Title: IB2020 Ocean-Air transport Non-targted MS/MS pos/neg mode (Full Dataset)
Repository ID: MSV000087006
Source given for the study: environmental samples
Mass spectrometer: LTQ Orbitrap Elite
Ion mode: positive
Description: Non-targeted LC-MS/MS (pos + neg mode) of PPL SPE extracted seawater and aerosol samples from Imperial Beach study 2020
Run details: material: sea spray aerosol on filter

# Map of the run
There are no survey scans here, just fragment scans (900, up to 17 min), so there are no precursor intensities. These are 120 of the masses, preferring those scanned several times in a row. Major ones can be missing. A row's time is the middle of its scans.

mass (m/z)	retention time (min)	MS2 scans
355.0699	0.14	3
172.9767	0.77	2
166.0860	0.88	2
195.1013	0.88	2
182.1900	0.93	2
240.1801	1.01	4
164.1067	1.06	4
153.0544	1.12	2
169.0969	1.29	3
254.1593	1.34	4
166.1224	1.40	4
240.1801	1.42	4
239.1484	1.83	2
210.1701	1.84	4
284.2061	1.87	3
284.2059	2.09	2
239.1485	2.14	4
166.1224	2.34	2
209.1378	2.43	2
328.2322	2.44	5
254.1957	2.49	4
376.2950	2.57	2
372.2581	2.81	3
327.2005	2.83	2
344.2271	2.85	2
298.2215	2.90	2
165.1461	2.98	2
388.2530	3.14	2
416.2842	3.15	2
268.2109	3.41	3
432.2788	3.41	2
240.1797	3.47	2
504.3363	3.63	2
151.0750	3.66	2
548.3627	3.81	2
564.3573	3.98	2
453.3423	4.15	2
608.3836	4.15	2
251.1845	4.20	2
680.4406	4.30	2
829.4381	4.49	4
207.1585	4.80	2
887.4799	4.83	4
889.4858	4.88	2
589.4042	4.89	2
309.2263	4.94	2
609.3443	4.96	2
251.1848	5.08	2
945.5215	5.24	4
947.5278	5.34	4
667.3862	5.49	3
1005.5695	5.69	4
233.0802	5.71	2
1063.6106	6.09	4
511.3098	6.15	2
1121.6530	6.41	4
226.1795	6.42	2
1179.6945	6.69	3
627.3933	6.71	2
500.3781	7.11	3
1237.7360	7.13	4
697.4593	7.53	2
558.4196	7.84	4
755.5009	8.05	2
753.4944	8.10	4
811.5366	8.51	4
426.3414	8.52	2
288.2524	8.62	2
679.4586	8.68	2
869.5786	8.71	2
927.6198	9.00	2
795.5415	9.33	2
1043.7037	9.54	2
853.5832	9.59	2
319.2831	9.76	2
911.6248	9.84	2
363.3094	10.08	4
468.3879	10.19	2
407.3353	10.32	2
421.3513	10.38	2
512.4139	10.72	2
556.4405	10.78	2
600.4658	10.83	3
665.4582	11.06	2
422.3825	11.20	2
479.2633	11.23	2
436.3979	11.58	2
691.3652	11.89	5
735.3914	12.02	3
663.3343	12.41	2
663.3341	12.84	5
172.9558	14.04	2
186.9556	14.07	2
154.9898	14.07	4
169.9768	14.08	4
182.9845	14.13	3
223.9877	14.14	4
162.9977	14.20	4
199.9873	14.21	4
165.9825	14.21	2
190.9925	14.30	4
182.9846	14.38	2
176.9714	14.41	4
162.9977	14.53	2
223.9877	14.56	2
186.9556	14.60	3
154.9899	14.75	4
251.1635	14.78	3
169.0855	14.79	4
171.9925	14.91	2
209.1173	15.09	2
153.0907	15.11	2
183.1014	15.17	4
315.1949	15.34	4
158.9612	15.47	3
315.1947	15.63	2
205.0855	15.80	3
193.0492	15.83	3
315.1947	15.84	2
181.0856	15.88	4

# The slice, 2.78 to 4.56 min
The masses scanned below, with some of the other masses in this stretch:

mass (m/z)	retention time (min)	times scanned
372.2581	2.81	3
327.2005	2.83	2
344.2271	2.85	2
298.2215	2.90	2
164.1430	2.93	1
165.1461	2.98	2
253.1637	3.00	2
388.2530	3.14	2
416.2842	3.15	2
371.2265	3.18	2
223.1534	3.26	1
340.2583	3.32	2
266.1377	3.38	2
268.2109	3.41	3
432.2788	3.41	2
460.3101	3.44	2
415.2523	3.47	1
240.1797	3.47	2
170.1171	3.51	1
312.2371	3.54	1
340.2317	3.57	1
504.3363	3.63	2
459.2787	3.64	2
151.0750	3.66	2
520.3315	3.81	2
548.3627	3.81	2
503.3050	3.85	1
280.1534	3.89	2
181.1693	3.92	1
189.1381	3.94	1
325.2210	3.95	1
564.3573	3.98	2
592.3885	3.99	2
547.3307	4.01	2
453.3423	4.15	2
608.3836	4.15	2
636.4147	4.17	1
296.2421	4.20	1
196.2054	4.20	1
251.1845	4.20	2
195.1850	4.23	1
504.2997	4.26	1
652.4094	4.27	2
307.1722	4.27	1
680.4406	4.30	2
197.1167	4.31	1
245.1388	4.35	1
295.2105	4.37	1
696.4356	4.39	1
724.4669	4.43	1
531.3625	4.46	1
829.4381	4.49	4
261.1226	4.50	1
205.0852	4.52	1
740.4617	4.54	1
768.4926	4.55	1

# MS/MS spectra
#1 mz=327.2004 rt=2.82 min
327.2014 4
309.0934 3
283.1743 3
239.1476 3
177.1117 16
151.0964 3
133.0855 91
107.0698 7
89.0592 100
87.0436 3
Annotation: Fragments: 133.0855 C6H13O3+, 89.0592 C4H9O2+. The ion is C14H31O8+. Likely class: Organooxygen compounds.

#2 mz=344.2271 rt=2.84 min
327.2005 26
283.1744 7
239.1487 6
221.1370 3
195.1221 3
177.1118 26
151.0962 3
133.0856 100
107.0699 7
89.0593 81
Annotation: Peaks explained: 177.1118 C8H17O4+, 133.0856 C6H13O3+, 89.0593 C4H9O2+. heptaethylene glycol, OCCOCCOCCOCCOCCOCCOCCO; C14H30O8, [M+NH4]+. No standard was run. Likely class: Organooxygen compounds.
Candidates for C14H30O8 [M+NH4]+, with the chance of each:
  heptaethylene glycol, OCCOCCOCCOCCOCCOCCOCCO: 0.96
  not listed: 0.04

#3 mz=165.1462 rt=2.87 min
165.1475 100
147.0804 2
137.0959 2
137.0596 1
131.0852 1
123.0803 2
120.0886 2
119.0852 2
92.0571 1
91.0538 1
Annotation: Losses from the precursor: C2H7N to 120.0886. The ion is C11H18N+. What was isolated is the M+1 isotope of that ion.

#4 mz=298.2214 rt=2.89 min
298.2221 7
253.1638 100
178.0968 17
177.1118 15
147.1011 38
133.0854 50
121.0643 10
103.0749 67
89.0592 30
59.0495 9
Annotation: Assigned ions: 253.1638 C11H25O6+, 133.0854 C6H13O3+, 103.0749 C5H11O2+. Ion C13H32NO6+, likely [M+NH4]+ of C13H28O6; structure open. Likely class: Organooxygen compounds.

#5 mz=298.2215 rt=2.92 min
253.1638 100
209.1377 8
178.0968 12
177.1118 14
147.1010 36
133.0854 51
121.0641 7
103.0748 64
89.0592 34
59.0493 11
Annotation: Losses from the precursor: C2H7N to 253.1638. Fragment formulas: 253.1638 C11H25O6+, 147.1010 C7H15O3+, 133.0854 C6H13O3+, 103.0748 C5H11O2+. Ion C13H32NO6+, likely [M+NH4]+ of C13H28O6; structure open. Likely class: Organooxygen compounds.

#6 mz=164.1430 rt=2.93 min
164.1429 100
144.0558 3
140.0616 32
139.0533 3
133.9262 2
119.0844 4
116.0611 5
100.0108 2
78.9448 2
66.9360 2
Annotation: Losses from the precursor: C2H7N to 119.0844. The ion is C11H18N+. This scan alone may not settle the call.

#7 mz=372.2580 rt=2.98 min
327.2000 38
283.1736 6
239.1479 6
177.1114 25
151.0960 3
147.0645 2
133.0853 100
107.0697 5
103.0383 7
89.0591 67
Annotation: Losses from the precursor: C2H7N to 327.2000. Fragment formulas: 327.2000 C14H31O8+, 133.0853 C6H13O3+, 89.0591 C4H9O2+. Ion C16H38NO8+, likely [M+NH4]+ of C16H34O8; structure open. Likely class: Organooxygen compounds.

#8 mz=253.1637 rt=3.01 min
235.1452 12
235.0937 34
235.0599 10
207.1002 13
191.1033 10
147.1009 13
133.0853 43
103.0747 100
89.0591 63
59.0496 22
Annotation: Likely 2,5,8,11,14-Pentaoxahexadecan-16-ol, COCCOCCOCCOCCOCCO (C11H24O6, [M+H]+). Likely class: Organooxygen compounds. This scan alone may not settle the call.
Candidates for C11H24O6 [M+H]+, with the chance of each:
  2,5,8,11,14-Pentaoxahexadecan-16-ol, COCCOCCOCCOCCOCCO: 0.86
  not listed: 0.14

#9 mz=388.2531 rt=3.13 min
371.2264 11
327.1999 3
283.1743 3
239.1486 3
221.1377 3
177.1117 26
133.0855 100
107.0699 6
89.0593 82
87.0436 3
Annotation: Losses from the precursor: NH3 to 371.2264. Fragment formulas: 371.2264 C16H35O9+, 177.1117 C8H17O4+, 133.0855 C6H13O3+, 89.0593 C4H9O2+. Likely Octaethylene glycol, OCCOCCOCCOCCOCCOCCOCCOCCO (C16H34O9, [M+NH4]+). Likely class: Organooxygen compounds.
Candidates for C16H34O9 [M+NH4]+, with the chance of each:
  Octaethylene glycol, OCCOCCOCCOCCOCCOCCOCCOCCO: 0.89
  not listed: 0.11

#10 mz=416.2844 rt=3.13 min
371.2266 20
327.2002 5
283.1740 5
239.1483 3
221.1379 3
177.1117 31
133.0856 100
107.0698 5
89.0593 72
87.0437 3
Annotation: Losses from the precursor: C2H7N to 371.2266. Fragments: 371.2266 C16H35O9+, 283.1740 C12H27O7+, 177.1117 C8H17O4+, 133.0856 C6H13O3+, 107.0698 C4H11O3+, 89.0593 C4H9O2+. Ion C18H42NO9+, likely [M+NH4]+ of C18H38O9; structure open. Likely class: Organooxygen compounds.
Candidates for C18H38O9 [M+NH4]+, with the chance of each:
  3,6,9,12,15,18,21,24-octaoxahexacosan-1-ol, CCOCCOCCOCCOCCOCCOCCOCCOCCO: 0.41
  not listed: 0.59

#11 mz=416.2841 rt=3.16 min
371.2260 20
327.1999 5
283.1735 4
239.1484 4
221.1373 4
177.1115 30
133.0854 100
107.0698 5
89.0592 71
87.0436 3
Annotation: Losses from the precursor: C2H7N to 371.2260. Fragment formulas: 133.0854 C6H13O3+, 89.0592 C4H9O2+. Ion C18H42NO9+, likely [M+NH4]+ of C18H38O9; structure open. Likely class: Organooxygen compounds.
Candidates for C18H38O9 [M+NH4]+, with the chance of each:
  3,6,9,12,15,18,21,24-octaoxahexacosan-1-ol, CCOCCOCCOCCOCCOCCOCCOCCOCCO: 0.41
  not listed: 0.59

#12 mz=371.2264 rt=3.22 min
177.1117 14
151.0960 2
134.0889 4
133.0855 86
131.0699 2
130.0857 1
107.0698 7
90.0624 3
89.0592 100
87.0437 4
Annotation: Comes out with scan 9, and the two masses fit one molecule, C16H34O9, as [M+NH4]+ there and [M+H]+ here. The ion is then C16H35O9+.

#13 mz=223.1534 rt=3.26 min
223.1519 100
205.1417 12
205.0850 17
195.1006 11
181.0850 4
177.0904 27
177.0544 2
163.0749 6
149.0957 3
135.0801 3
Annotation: Losses from the precursor: H2O to 205.1417. Fragment formulas: 205.1417 C10H21O4+, 135.0801 C9H11O+. Ion C10H23O5+, likely [M+H]+ of C10H22O5; structure open.

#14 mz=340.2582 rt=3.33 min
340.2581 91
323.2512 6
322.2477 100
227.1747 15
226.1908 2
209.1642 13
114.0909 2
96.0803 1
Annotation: Losses from the precursor: H2O to 322.2477. Peaks explained: 322.2477 C18H32N3O2+, 227.1747 C12H23N2O2+, 209.1642 C12H21N2O+. Likely O=C1CCCCCNC(=O)CCCCCNC(=O)CCCCCN1 (C18H33N3O3, [M+H]+). Likely class: Lactams.
Candidates for C18H33N3O3 [M+H]+, with the chance of each:
  O=C1CCCCCNC(=O)CCCCCNC(=O)CCCCCN1: 0.75
  not listed: 0.25

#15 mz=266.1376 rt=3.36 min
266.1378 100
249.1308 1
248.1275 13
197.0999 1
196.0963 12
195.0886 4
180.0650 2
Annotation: Fragments: 248.1275 C14H18NO3+, 196.0963 C10H14NO3+, 180.0650 C9H10NO3+. The ion is C14H20NO4+.

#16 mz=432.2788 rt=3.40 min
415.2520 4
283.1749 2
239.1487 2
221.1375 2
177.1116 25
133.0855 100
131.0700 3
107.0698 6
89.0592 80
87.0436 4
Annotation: Peaks explained: 133.0855 C6H13O3+, 89.0592 C4H9O2+. Likely Nonaethylene glycol, OCCOCCOCCOCCOCCOCCOCCOCCOCCO (C18H38O10, [M+NH4]+). Likely class: Organooxygen compounds.
Candidates for C18H38O10 [M+NH4]+, with the chance of each:
  Nonaethylene glycol, OCCOCCOCCOCCOCCOCCOCCOCCOCCO: 0.88
  not listed: 0.12

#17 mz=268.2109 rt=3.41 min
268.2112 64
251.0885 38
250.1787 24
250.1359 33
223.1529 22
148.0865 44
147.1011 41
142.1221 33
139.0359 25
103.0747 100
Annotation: Losses from the precursor: C2H7N to 223.1529. The ion is C12H30NO5+. This scan alone may not settle the call.

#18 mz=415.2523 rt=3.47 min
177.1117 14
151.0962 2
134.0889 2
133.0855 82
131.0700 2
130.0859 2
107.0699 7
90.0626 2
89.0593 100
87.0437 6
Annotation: Elutes with scan 16, and the two masses fit one molecule, C18H38O10, as [M+NH4]+ there and [M+H]+ here. Assigned ions: 177.1117 C8H17O4+, 133.0855 C6H13O3+, 107.0699 C4H11O3+, 89.0593 C4H9O2+. Tentative: Nonaethylene glycol (C18H38O10, [M+H]+), OCCOCCOCCOCCOCCOCCOCCOCCOCCO, or a close isomer. Compound class: Organic oxygen compounds / Organooxygen compounds.

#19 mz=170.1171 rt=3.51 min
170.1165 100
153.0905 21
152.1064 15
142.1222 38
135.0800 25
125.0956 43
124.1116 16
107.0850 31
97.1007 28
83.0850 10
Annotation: Fragment formulas: 153.0905 C9H13O2+, 142.1222 C8H16NO+, 135.0800 C9H11O+, 125.0956 C8H13O+, 107.0850 C8H11+, 97.1007 C7H13+. The ion is C9H16NO2+.

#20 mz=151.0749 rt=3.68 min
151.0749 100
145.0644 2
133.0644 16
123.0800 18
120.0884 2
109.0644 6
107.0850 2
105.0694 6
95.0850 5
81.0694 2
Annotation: Fragment formulas: 133.0644 C9H9O+, 123.0800 C8H11O+, 109.0644 C7H9O+, 105.0694 C8H9+. The ion is C9H11O2+.

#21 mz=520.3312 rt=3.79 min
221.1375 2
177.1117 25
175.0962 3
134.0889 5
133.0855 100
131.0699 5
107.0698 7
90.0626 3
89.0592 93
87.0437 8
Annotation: Assigned product ions: 133.0855 C6H13O3+, 89.0592 C4H9O2+. Level 2: undecaethylene glycol | C22H46O12 | [M+NH4]+ | OCCOCCOCCOCCOCCOCCOCCOCCOCCOCCOCCO Stereochemistry is not determined. (Organic oxygen compounds / Organooxygen compounds)

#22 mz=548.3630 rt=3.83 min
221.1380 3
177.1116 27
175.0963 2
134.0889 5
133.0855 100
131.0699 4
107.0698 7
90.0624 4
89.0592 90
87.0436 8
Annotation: Fragments: 177.1116 C8H17O4+, 133.0855 C6H13O3+, 131.0699 C6H11O3+, 107.0698 C4H11O3+, 89.0592 C4H9O2+, 87.0436 C4H7O2+. Ion C24H54NO12+, likely [M+NH4]+ of C24H50O12; structure open. Likely class: Organooxygen compounds.
Candidates for C24H50O12 [M+NH4]+, with the chance of each:
  CCOCCOCCOCCOCCOCCOCCOCCOCCOCCOCCOCCO (in silico): 0.13
  not listed: 0.87

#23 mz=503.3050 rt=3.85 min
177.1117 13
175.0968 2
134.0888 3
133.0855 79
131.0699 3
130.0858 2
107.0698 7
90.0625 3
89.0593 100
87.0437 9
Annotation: Elutes with scan 21, and together they fit one molecule, C22H46O12, as [M+NH4]+ there and [M+H]+ here. Assigned ions: 177.1117 C8H17O4+, 133.0855 C6H13O3+, 89.0593 C4H9O2+, 87.0437 C4H7O2+. [M+H]+ of undecaethylene glycol (C22H46O12); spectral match. OCCOCCOCCOCCOCCOCCOCCOCCOCCOCCOCCO. (Organooxygen compounds)

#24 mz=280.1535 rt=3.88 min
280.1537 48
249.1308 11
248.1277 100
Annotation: The ion is C15H22NO4+.

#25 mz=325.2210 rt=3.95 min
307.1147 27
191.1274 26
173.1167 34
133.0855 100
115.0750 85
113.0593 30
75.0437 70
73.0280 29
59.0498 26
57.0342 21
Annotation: Peaks explained: 173.1167 C9H17O3+, 133.0855 C6H13O3+, 115.0750 C6H11O2+, 75.0437 C3H7O2+. Ion C15H33O7+, likely [M+H]+ of C15H32O7; structure open.
Candidates for C15H32O7 [M+H]+, with the chance of each:
  CC(O)COCC(COCC(C)OCC(C)O)OCC(C)O: 0.12
  CC(O)COC(C)COCC(O)COC(C)COC(C)CO: 0.05
  not listed: 0.83

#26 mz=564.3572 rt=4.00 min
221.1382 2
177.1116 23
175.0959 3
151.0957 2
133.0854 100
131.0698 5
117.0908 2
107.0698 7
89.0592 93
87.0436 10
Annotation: Assigned ions: 177.1116 C8H17O4+, 133.0854 C6H13O3+, 89.0592 C4H9O2+. C24H50O13, [M+NH4]+: dodecaethylene glycol or an isomer (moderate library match). OCCOCCOCCOCCOCCOCCOCCOCCOCCOCCOCCOCCO. Class: Organic oxygen compounds > Organooxygen compounds.

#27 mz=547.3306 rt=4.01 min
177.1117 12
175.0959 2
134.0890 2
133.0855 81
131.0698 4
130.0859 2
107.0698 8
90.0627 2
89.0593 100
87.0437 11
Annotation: Comes out with scan 26, and together they fit one molecule, C24H50O13, as [M+NH4]+ there and [M+H]+ here. Fragments: 177.1117 C8H17O4+, 133.0855 C6H13O3+, 89.0593 C4H9O2+, 87.0437 C4H7O2+. Likely dodecaethylene glycol, OCCOCCOCCOCCOCCOCCOCCOCCOCCOCCOCCOCCO (C24H50O13, [M+H]+).
Candidates for C24H50O13 [M+H]+, with the chance of each:
  dodecaethylene glycol, OCCOCCOCCOCCOCCOCCOCCOCCOCCOCCOCCOCCO: 0.84
  not listed: 0.16

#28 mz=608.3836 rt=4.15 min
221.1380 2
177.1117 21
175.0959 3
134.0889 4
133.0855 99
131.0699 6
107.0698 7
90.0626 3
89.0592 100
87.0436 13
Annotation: Peaks explained: 177.1117 C8H17O4+, 133.0855 C6H13O3+, 89.0592 C4H9O2+, 87.0436 C4H7O2+. Tentative: HO-PEG13-OH (C26H54O14, [M+NH4]+), OCCOCCOCCOCCOCCOCCOCCOCCOCCOCCOCCOCCOCCO, or a close isomer.

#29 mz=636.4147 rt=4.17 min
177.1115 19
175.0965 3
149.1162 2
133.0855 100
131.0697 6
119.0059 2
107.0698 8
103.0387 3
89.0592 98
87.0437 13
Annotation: Fragment formulas: 177.1115 C8H17O4+, 133.0855 C6H13O3+, 131.0697 C6H11O3+, 107.0698 C4H11O3+, 89.0592 C4H9O2+, 87.0437 C4H7O2+. Ion C28H62NO14+, likely [M+NH4]+ of C28H58O14; structure open. Likely class: Organooxygen compounds.
Candidates for C28H58O14 [M+NH4]+, with the chance of each:
  CCOCCOCCOCCOCCOCCOCCOCCOCCOCCOCCOCCOCCOCCO: 0.19
  OCCOCCOCCOCCOCCOCCOCCCCOCCOCCOCCOCCOCCOCCO (in silico): 0.13
  not listed: 0.68

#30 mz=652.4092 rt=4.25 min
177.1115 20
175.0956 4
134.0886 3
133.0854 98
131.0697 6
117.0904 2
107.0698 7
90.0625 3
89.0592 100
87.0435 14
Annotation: Assigned ions: 177.1115 C8H17O4+, 133.0854 C6H13O3+, 89.0592 C4H9O2+. Tentative: HO-PEG14-OH (C28H58O15, [M+NH4]+), OCCOCCOCCOCCOCCOCCOCCOCCOCCOCCOCCOCCOCCOCCO, or a close isomer.

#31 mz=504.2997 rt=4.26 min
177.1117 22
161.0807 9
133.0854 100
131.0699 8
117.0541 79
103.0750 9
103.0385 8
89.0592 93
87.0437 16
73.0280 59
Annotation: Assigned product ions: 177.1117 C8H17O4+, 133.0854 C6H13O3+, 117.0541 C5H9O3+, 89.0592 C4H9O2+, 87.0437 C4H7O2+, 73.0280 C3H5O2+. Ion C21H46NO12+, likely [M+NH4]+ of C21H42O12; structure open. Likely class: Carboxylic acids and derivatives.
Candidates for C21H42O12 [M+NH4]+, with the chance of each:
  O=C(O)CCOCCOCCOCCOCCOCCOCCOCCOCCOCCO: 0.14
  COC(=O)COCCOCCOCCOCCOCCOCCOCCOCCOCCO: 0.07
  not listed: 0.79

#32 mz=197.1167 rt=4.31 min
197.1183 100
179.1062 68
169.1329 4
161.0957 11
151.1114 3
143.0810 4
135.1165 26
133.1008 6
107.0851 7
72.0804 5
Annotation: Fragment formulas: 179.1062 C11H15O2+, 161.0957 C11H13O+, 135.1165 C10H15+. C11H16O3, seen as [M+H]+. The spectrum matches Loliolide, CC1(C)CC(O)CC2(C)OC(=O)C=C12 (MSI level 2). Class: Benzofurans.

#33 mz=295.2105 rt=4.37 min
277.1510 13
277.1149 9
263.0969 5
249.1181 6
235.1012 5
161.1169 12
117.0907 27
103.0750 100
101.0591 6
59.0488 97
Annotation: Ion C14H31O6+, likely [M+H]+ of C14H30O6; structure open. Likely class: Organooxygen compounds.
Candidates for C14H30O6 [M+H]+, with the chance of each:
  CC(O)COC(C)COC(C)COC(C)COCCO (in silico): 0.11
  not listed: 0.89

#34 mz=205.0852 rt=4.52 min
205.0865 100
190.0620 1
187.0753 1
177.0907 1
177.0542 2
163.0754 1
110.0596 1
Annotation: Assigned product ions: 187.0753 C12H11O2+, 177.0542 C10H9O3+. The ion is C12H13O3+.
Candidates, with the chance of each:
  2-methyl-2,3,7,8-tetrahydrofuro[3,2-h]chromen-6-one, CC1Cc2ccc3c(c2O1)OCCC3=O as [M+H]+: 0.20
  4,5,6-trimethoxy-2,3-dihydro-1H-inden-1-one, COc1cc2c(c(OC)c1OC)CCC2=O as [M+H-H2O]+: 0.12
  3-(4-ethoxy-2-methoxyphenyl)prop-2-enoic acid, CCOc1ccc(C=CC(=O)O)c(OC)c1 as [M+H-H2O]+: 0.06
  not listed: 0.62

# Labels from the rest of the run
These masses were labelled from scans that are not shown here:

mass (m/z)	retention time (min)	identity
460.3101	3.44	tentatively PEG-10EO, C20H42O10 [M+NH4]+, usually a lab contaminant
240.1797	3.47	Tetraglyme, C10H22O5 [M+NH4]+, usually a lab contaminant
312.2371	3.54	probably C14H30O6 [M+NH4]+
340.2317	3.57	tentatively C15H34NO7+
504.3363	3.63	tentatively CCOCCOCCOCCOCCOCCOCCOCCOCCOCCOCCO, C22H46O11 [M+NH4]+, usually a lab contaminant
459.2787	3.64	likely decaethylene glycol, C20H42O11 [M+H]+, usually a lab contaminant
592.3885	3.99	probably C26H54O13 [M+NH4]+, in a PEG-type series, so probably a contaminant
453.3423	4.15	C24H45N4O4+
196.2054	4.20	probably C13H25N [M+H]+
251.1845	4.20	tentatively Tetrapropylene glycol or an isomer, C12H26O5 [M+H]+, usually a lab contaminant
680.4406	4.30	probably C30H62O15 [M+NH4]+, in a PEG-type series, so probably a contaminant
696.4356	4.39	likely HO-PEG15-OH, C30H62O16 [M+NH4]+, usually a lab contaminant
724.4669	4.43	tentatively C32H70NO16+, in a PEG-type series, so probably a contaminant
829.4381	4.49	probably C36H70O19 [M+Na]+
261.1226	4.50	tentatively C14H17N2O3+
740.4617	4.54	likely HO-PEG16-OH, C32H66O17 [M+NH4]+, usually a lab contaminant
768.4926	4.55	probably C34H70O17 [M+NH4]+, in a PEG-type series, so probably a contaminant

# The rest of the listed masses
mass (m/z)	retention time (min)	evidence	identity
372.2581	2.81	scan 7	probably C16H34O8 [M+NH4]+, in a PEG-type series, so probably a contaminant
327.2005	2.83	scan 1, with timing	probably [M+H]+ of the molecule that gives 344.2271 (heptaethylene glycol), usually a lab contaminant
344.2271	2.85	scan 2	heptaethylene glycol, C14H30O8 [M+NH4]+, usually a lab contaminant
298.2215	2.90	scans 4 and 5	probably C13H28O6 [M+NH4]+
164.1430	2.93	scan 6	probably C11H18N+
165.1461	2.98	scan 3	perhaps an isotope peak of C11H18N+
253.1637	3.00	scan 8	likely 2,5,8,11,14-Pentaoxahexadecan-16-ol, C11H24O6 [M+H]+, usually a lab contaminant
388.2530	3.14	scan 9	likely Octaethylene glycol, C16H34O9 [M+NH4]+, usually a lab contaminant
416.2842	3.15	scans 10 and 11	probably C18H38O9 [M+NH4]+, in a PEG-type series, so probably a contaminant
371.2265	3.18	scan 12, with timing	probably [M+H]+ of the molecule that gives 388.2530 (likely Octaethylene glycol), usually a lab contaminant
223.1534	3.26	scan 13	probably C10H22O5 [M+H]+
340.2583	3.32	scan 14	likely O=C1CCCCCNC(=O)CCCCCNC(=O)CCCCCN1, C18H33N3O3 [M+H]+, usually a lab contaminant
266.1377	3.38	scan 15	C14H20NO4+
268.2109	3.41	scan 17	probably C12H30NO5+
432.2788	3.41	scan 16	likely Nonaethylene glycol, C18H38O10 [M+NH4]+, usually a lab contaminant
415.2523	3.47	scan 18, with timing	probably [M+H]+ of the molecule that gives 432.2788 (likely Nonaethylene glycol), usually a lab contaminant
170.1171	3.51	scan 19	C9H16NO2+
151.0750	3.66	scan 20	C9H11O2+
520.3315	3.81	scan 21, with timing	probably [M+NH4]+ of the molecule that gives 503.3050 (putatively undecaethylene glycol), usually a lab contaminant
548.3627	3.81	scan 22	probably C24H50O12 [M+NH4]+, in a PEG-type series, so probably a contaminant
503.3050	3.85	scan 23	putatively undecaethylene glycol, C22H46O12 [M+H]+, usually a lab contaminant
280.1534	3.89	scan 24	C15H22NO4+
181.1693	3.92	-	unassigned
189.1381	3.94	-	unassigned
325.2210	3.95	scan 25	probably C15H32O7 [M+H]+
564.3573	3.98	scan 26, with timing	probably [M+NH4]+ of the molecule that gives 547.3307 (likely dodecaethylene glycol), usually a lab contaminant
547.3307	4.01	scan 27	likely dodecaethylene glycol, C24H50O13 [M+H]+, usually a lab contaminant
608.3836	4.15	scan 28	tentatively HO-PEG13-OH or an isomer, C26H54O14 [M+NH4]+, usually a lab contaminant
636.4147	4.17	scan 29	probably C28H58O14 [M+NH4]+, in a PEG-type series, so probably a contaminant
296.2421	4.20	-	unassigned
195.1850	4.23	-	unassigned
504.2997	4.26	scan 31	probably C21H42O12 [M+NH4]+
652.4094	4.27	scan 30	tentatively HO-PEG14-OH or an isomer, C28H58O15 [M+NH4]+, usually a lab contaminant
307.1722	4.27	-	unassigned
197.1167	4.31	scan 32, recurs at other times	putatively Loliolide, C11H16O3 [M+H]+ (perhaps background, or a peak's tail)
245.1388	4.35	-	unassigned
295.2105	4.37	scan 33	probably C14H30O6 [M+H]+
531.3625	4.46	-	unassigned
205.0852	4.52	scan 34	C12H13O3+

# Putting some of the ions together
- At 2.85 min, 2 masses probably come from one molecule, heptaethylene glycol (C14H30O8), usually a lab contaminant: 344.2271 [M+NH4]+ and 327.2005 [M+H]+.
- At 3.14 min, 2 masses probably come from one molecule, likely Octaethylene glycol (C16H34O9), usually a lab contaminant: 388.2530 [M+NH4]+ and 371.2265 [M+H]+.
- At 3.41 min, 2 masses probably come from one molecule, likely Nonaethylene glycol (C18H38O10), usually a lab contaminant: 432.2788 [M+NH4]+ and 415.2523 [M+H]+.
- At 3.85 min, 2 masses probably come from one molecule, putatively undecaethylene glycol (C22H46O12), usually a lab contaminant: 503.3050 [M+H]+ and 520.3315 [M+NH4]+.
- At 4.01 min, 2 masses probably come from one molecule, likely dodecaethylene glycol (C24H50O13), usually a lab contaminant: 547.3307 [M+H]+ and 564.3573 [M+NH4]+.